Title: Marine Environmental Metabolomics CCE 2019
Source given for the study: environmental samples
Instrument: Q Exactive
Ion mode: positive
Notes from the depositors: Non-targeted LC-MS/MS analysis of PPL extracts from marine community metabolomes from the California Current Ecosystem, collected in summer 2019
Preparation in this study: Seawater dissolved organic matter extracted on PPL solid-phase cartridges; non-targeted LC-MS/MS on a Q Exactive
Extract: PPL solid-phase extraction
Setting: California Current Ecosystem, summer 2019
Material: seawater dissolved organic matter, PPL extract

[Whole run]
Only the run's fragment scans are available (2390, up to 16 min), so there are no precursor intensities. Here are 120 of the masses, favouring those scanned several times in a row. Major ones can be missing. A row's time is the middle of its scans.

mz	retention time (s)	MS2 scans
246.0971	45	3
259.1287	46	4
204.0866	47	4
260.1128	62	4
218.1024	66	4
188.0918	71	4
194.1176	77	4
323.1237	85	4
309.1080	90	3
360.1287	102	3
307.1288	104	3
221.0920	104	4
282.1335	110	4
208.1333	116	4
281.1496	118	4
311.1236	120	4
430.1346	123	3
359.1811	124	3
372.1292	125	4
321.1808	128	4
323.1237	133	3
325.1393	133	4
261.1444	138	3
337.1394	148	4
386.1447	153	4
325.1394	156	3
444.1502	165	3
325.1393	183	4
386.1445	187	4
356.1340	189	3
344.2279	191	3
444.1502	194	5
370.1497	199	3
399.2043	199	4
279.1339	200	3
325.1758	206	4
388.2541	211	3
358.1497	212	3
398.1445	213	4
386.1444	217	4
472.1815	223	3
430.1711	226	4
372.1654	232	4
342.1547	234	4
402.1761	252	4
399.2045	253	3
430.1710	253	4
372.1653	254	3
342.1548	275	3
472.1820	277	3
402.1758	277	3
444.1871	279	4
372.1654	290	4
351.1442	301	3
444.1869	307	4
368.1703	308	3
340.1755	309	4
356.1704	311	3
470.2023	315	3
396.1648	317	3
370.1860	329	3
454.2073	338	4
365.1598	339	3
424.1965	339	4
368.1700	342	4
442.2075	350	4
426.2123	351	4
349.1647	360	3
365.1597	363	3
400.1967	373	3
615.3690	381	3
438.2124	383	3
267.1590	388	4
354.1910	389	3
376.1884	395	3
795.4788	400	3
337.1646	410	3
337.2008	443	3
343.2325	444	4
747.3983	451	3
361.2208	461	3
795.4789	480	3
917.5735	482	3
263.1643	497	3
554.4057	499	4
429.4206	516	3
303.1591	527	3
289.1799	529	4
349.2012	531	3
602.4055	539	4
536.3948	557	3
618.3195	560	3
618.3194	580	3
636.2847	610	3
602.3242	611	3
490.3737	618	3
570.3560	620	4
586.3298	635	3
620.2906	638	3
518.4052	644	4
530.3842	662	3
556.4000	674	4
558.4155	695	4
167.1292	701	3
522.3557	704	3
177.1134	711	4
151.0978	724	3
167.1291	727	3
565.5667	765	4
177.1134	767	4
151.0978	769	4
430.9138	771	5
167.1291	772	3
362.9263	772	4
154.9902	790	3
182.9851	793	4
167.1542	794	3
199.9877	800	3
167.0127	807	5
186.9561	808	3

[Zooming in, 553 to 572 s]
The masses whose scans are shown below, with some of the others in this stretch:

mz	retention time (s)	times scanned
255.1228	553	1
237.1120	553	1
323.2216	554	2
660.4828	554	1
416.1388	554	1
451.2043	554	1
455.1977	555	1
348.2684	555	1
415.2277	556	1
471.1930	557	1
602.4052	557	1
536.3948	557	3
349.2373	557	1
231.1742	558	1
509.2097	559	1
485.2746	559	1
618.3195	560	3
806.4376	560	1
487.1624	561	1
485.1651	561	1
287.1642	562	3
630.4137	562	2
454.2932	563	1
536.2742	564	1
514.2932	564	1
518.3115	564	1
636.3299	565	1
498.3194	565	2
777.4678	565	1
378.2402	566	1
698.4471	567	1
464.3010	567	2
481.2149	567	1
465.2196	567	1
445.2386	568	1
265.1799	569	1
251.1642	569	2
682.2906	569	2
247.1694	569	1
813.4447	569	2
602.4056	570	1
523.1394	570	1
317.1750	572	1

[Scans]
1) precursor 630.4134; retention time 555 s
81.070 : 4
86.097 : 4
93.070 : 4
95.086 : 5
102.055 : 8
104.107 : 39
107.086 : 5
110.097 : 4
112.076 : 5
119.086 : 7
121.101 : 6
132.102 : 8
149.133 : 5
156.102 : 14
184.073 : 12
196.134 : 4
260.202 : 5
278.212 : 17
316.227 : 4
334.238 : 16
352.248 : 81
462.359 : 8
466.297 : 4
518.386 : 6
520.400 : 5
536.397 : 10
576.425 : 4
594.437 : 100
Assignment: Small ions: 156.102 C8H14NO2+, 132.102 C6H14NO2+, 121.101 C9H13+, 119.086 C9H11+, 104.107 C5H14NO+, 102.055 C4H8NO2+.

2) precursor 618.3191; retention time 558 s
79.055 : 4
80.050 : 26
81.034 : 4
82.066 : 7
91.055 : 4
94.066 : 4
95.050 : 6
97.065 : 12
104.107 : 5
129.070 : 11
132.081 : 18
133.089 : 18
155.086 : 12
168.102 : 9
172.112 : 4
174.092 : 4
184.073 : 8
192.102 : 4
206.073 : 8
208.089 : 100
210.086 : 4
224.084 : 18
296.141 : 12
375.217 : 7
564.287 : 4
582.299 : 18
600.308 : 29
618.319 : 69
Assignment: Candidate ion formulas, none certain: C33H49NO8P+ 0.88. The first would be C33H48NO8P as [M+H]+. Assuming C33H49NO8P+: assigned ions: 582.299 C33H45NO6P+, 375.217 C22H31O5+, 296.141 C15H23NO3P+, 192.102 C11H14NO2+, 184.073 C5H15NO4P+, 168.102 C9H14NO2+, 155.086 C12H11+, 132.081 C9H10N+, 129.070 C10H9+, 104.107 C5H14NO+, 97.065 C6H9O+, 95.050 C6H7O+, 91.055 C7H7+, 82.066 C5H8N+, 81.034 C5H5O+, 80.050 C5H6N+.

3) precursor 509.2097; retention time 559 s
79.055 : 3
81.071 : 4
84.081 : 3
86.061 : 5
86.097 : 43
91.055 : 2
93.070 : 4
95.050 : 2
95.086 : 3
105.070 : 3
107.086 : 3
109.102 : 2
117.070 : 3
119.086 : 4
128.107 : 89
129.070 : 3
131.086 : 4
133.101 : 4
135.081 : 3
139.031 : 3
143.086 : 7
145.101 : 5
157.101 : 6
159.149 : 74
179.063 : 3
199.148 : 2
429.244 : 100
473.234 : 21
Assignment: Neutral losses: HCl to 473.234. Small ions: 159.149 C8H19N2O+, 157.101 C12H13+, 143.086 C11H11+, 128.107 C7H14NO+, 86.097 C5H12N+, 86.061 C4H8NO+.

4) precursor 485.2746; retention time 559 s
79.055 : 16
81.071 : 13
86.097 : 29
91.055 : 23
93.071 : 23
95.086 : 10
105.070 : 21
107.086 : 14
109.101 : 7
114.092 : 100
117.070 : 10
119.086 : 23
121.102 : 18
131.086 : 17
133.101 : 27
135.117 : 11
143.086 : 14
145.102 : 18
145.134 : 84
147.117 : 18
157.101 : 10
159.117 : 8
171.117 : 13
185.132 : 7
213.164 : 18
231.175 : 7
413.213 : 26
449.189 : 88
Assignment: Small ions: 159.117 C12H15+, 157.101 C12H13+, 145.134 C7H17N2O+, 143.086 C11H11+, 135.117 C10H15+, 131.086 C10H11+, 121.102 C9H13+, 119.086 C9H11+, 117.070 C9H9+, 114.092 C6H12NO+, 109.101 C8H13+, 107.086 C8H11+, 105.070 C8H9+, 95.086 C7H11+, 93.071 C7H9+, 91.055 C7H7+, 86.097 C5H12N+, 81.071 C6H9+, 79.055 C6H7+.

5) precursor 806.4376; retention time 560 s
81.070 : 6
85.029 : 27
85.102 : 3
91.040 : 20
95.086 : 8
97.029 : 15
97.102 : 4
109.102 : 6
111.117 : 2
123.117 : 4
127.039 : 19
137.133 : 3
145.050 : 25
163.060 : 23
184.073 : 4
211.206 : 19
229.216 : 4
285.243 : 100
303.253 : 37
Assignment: Likely formula C35H64O19 ([M+NH4]+, ion C35H68NO19+). Likely class: Glycerolipids.
Peaks:
  303.253: C17H35O4+
  285.243: C17H33O3+
  211.206: C14H27O+
  163.060: C6H11O5+
  145.050: C6H9O4+
  127.039: C6H7O3+
  123.117: C9H15+
  109.102: C8H13+
  97.029: C5H5O2+
  95.086: C7H11+
  91.040: C3H7O3+
  85.029: C4H5O2+
  81.070: C6H9+

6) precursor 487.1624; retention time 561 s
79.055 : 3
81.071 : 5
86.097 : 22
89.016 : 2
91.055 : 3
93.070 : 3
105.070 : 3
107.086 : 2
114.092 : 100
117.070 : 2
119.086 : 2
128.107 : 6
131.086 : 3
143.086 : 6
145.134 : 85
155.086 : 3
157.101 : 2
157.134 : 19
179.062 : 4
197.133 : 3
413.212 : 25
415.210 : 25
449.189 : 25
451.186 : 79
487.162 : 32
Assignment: Neutral losses: HCl to 451.186. Small ions: 157.134 C8H17N2O+, 145.134 C7H17N2O+, 143.086 C11H11+, 128.107 C7H14NO+, 114.092 C6H12NO+, 86.097 C5H12N+.

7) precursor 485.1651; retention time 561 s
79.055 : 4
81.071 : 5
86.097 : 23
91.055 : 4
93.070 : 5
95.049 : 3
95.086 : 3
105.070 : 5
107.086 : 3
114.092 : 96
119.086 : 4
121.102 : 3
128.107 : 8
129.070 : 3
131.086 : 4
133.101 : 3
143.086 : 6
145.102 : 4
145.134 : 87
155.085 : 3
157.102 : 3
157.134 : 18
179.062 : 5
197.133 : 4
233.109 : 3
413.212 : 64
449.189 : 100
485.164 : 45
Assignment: Small ions: 157.134 C8H17N2O+, 145.134 C7H17N2O+, 143.086 C11H11+, 128.107 C7H14NO+, 114.092 C6H12NO+, 93.070 C7H9+, 86.097 C5H12N+, 81.071 C6H9+.

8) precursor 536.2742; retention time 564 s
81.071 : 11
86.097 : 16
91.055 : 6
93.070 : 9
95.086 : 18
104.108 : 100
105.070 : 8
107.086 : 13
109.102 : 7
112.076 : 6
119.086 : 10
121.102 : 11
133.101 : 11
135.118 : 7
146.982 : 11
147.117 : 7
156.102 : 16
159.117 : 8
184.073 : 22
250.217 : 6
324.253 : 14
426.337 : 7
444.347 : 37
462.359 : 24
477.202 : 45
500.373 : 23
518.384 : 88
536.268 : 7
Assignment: A weak lead: LPC 18:5, C26H44NO7P, [M+Na]+. This ion alone may not settle the call.
Peaks:
  477.202: C23H35NaO7P+
  324.253: C17H35NNaO3+
  250.217: C16H28NO+
  159.117: C12H15+
  156.102: C8H14NO2+
  147.117: C11H15+
  146.982: C2H5NaO4P+
  135.118: C10H15+
  121.102: C9H13+
  119.086: C9H11+
  112.076: C6H10NO+
  109.102: C8H13+
  107.086: C8H11+
  105.070: C8H9+
  104.108: C5H14NO+
  95.086: C7H11+
  93.070: C7H9+
  91.055: C7H7+
  86.097: C5H12N+
  81.071: C6H9+

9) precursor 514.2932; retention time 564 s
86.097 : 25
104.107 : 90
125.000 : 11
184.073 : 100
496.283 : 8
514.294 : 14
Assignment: Appears at about the same time as scan 8, and together they fit one molecule, C26H44NO7P, as [M+Na]+ there and [M+H]+ here. Fragments are those of a lysophosphatidylcholine. Mass fits LPC 18:5, C26H44NO7P, as [M+H]+.
Peaks:
  514.294: precursor
  496.283: C26H43NO6P+
  184.073: C5H15NO4P+
  125.000: C2H6O4P+
  104.107: C5H14NO+
  86.097: C5H12N+

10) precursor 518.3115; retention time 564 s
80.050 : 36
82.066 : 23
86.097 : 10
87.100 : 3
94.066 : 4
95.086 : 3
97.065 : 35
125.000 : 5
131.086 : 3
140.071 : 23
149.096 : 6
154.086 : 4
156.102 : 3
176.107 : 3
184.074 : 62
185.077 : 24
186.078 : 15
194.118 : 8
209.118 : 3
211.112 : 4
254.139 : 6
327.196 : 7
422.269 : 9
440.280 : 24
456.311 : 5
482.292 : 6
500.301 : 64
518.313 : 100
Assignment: Neutral losses: H2O to 500.301. Small ions: 156.102 C8H14NO2+, 140.071 C7H10NO2+, 97.065 C6H9O+, 94.066 C6H8N+, 86.097 C5H12N+, 82.066 C5H8N+, 80.050 C5H6N+.

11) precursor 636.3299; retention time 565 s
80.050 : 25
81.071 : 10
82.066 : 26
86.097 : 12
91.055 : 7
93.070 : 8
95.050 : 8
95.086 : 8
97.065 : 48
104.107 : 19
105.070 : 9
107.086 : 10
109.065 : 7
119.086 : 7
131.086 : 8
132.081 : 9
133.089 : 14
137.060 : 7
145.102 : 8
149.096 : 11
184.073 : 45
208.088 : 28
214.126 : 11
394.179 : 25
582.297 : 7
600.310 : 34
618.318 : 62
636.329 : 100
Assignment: Neutral losses: 2 H2O to 600.310. Small ions: 149.096 C10H13O+, 137.060 C8H9O2+, 132.081 C9H10N+, 131.086 C10H11+, 119.086 C9H11+, 109.065 C7H9O+, 107.086 C8H11+, 105.070 C8H9+, 104.107 C5H14NO+, 97.065 C6H9O+, 95.086 C7H11+, 95.050 C6H7O+, 93.070 C7H9+, 91.055 C7H7+, 86.097 C5H12N+, 82.066 C5H8N+, 81.071 C6H9+, 80.050 C5H6N+.

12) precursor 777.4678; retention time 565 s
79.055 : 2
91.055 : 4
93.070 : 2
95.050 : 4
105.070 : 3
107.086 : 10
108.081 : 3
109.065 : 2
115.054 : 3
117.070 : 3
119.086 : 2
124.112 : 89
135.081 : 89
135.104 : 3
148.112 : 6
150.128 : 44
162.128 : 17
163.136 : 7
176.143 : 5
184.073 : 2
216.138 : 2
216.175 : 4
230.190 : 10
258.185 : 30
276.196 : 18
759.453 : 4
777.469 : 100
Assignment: Small ions: 162.128 C11H16N+, 150.128 C10H16N+, 148.112 C10H14N+, 135.081 C9H11O+, 124.112 C8H14N+, 107.086 C8H11+.

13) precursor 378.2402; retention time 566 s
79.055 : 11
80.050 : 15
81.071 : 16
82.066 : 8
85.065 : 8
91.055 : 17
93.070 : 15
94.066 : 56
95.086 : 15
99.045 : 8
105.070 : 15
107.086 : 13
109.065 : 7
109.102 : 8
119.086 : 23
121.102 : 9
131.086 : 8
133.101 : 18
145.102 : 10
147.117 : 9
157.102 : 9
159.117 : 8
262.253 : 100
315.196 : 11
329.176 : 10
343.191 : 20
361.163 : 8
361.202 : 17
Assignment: Ion formula C18H37NO5P+; adduct and structure open. Likely class: Organic phosphoric acids and derivatives.
Peaks:
  159.117: C12H15+
  157.102: C12H13+
  147.117: C11H15+
  131.086: C10H11+
  121.102: C9H13+
  119.086: C9H11+
  109.102: C8H13+
  109.065: C7H9O+
  107.086: C8H11+
  105.070: C8H9+
  99.045: C5H7O2+
  95.086: C7H11+
  94.066: C6H8N+
  93.070: C7H9+
  91.055: C7H7+
  85.065: C5H9O+
  82.066: C5H8N+
  81.071: C6H9+
  80.050: C5H6N+
  79.055: C6H7+

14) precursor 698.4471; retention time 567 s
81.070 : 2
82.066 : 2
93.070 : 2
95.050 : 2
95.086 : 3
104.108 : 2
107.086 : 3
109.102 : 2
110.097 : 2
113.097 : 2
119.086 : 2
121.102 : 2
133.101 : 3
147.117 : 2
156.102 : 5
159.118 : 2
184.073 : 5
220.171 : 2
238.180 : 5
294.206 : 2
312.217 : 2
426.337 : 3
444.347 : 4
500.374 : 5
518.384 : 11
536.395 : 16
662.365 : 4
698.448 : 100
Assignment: Tentative composition C37H64NO11+.
Peaks:
  698.448: precursor
  536.395: C31H54NO6+
  518.384: C31H52NO5+
  500.374: C31H50NO4+
  426.337: C28H44NO2+
  238.180: C14H24NO2+
  220.171: C14H22NO+
  159.118: C12H15+
  156.102: C8H14NO2+
  147.117: C11H15+
  121.102: C9H13+
  119.086: C9H11+
  113.097: C7H13O+
  110.097: C7H12N+
  109.102: C8H13+
  107.086: C8H11+
  104.108: C5H14NO+
  95.086: C7H11+
  95.050: C6H7O+
  93.070: C7H9+
  82.066: C5H8N+
  81.070: C6H9+

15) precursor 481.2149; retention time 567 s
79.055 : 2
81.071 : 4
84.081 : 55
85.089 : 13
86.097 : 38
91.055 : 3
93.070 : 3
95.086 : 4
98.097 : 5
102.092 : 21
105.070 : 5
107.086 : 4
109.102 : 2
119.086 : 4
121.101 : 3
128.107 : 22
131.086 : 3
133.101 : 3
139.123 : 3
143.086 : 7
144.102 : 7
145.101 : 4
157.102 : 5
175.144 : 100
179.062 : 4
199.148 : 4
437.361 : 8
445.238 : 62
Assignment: Small ions: 157.102 C12H13+, 144.102 C7H14NO2+, 143.086 C11H11+, 128.107 C7H14NO+, 102.092 C5H12NO+, 86.097 C5H12N+, 84.081 C5H10N+.

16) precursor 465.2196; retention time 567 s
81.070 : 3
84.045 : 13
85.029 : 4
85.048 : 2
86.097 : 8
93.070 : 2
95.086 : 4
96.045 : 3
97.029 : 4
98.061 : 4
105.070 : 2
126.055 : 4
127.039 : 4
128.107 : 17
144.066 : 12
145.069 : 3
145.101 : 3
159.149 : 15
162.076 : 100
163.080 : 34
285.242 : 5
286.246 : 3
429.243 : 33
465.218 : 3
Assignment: Neutral losses: HCl to 429.243. Small ions: 159.149 C8H19N2O+, 144.066 C6H10NO3+, 128.107 C7H14NO+, 86.097 C5H12N+, 84.045 C4H6NO+.

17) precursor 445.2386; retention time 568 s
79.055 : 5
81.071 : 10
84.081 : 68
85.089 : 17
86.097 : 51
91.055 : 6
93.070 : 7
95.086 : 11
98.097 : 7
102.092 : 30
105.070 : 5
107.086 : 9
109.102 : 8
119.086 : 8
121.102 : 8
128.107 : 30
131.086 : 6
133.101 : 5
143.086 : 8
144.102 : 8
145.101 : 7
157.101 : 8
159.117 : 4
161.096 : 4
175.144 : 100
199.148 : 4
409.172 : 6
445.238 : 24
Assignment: Small ions: 144.102 C7H14NO2+, 143.086 C11H11+, 131.086 C10H11+, 128.107 C7H14NO+, 121.102 C9H13+, 119.086 C9H11+, 109.102 C8H13+, 107.086 C8H11+, 105.070 C8H9+, 102.092 C5H12NO+, 98.097 C6H12N+, 95.086 C7H11+, 93.070 C7H9+, 91.055 C7H7+, 86.097 C5H12N+, 84.081 C5H10N+, 81.071 C6H9+.

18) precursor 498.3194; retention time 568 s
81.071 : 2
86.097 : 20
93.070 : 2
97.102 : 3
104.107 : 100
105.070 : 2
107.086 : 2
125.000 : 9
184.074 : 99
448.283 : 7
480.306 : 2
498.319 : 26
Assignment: A weak lead: LPC 15:0;O, C23H48NO8P, [M+H]+.
Peaks:
  498.319: precursor
  448.283: C22H43NO6P+
  184.074: C5H15NO4P+
  125.000: C2H6O4P+
  104.107: C5H14NO+
  86.097: C5H12N+

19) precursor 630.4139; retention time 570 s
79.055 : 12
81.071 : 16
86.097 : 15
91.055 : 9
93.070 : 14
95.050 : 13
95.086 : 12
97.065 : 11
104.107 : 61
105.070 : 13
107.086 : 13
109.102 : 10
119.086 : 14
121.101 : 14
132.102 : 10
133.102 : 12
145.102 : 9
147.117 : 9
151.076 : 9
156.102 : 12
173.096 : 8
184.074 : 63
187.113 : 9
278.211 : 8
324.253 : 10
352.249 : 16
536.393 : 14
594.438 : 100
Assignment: Formula only (level 4): ion C33H61NO8P+; adduct uncertain.
Peaks:
  352.249: C20H34NO4+
  187.113: C13H15O+
  184.074: C5H15NO4P+
  173.096: C12H13O+
  156.102: C8H14NO2+
  151.076: C9H11O2+
  147.117: C11H15+
  132.102: C6H14NO2+
  121.101: C9H13+
  119.086: C9H11+
  109.102: C8H13+
  107.086: C8H11+
  105.070: C8H9+
  104.107: C5H14NO+
  97.065: C6H9O+
  95.086: C7H11+
  95.050: C6H7O+
  93.070: C7H9+
  91.055: C7H7+
  86.097: C5H12N+
  81.071: C6H9+
  79.055: C6H7+

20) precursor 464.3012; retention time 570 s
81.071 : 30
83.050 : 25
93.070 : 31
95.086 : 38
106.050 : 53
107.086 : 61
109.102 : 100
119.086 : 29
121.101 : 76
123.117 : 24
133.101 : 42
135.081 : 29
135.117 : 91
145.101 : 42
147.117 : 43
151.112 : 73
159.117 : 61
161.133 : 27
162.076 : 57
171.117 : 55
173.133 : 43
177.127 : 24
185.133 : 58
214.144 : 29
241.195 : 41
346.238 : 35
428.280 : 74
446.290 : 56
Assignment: Ion formula C26H42NO6+; adduct and structure open.
Peaks:
  428.280: C26H38NO4+
  241.195: C18H25+
  214.144: C11H20NO3+
  185.133: C14H17+
  177.127: C12H17O+
  173.133: C13H17+
  171.117: C13H15+
  162.076: C6H12NO4+
  161.133: C12H17+
  159.117: C12H15+
  151.112: C10H15O+
  147.117: C11H15+
  135.117: C10H15+
  135.081: C9H11O+
  123.117: C9H15+
  121.101: C9H13+
  119.086: C9H11+
  109.102: C8H13+
  107.086: C8H11+
  106.050: C3H8NO3+
  95.086: C7H11+
  93.070: C7H9+
  83.050: C5H7O+
  81.071: C6H9+

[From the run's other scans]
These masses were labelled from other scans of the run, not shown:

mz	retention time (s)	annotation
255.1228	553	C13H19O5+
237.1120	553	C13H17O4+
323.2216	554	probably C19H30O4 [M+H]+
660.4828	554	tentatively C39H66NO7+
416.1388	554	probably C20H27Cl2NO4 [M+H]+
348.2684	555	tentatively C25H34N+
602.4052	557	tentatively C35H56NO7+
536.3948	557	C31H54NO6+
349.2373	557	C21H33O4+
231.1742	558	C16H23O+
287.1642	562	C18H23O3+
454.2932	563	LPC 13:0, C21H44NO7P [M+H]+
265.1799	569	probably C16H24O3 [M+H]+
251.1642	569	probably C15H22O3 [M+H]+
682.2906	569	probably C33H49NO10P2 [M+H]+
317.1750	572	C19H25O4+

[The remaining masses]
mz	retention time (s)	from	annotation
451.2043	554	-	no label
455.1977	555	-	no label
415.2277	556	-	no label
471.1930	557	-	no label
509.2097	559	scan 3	no label
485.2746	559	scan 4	no label
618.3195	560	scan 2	no label
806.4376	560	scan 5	probably C35H64O19 [M+NH4]+
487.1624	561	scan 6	no label
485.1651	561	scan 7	no label
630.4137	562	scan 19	C33H61NO8P+
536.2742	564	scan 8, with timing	probably [M+Na]+ of the molecule that gives 514.2932 (LPC 18:5)
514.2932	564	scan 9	LPC 18:5, C26H44NO7P [M+H]+
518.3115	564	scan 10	no label
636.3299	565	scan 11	no label
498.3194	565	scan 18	tentatively LPC 15:0;O, C23H48NO8P [M+H]+
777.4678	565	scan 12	no label
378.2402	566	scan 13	C18H37NO5P+
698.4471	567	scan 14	tentatively C37H64NO11+
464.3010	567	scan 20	C26H42NO6+
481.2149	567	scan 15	no label
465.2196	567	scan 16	no label
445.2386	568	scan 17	no label
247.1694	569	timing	probably [M+H-H2O]+ of the molecule that gives 265.1799 (C16H24O3)
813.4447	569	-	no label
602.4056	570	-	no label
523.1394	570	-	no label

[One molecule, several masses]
- At 564 s, 2 masses probably come from one molecule, LPC 18:5 (C26H44NO7P): 514.2932 [M+H]+ and 536.2742 [M+Na]+.
- At 569 s, 2 masses probably come from one molecule, C16H24O3: 265.1799 [M+H]+ and 247.1694 [M+H-H2O]+.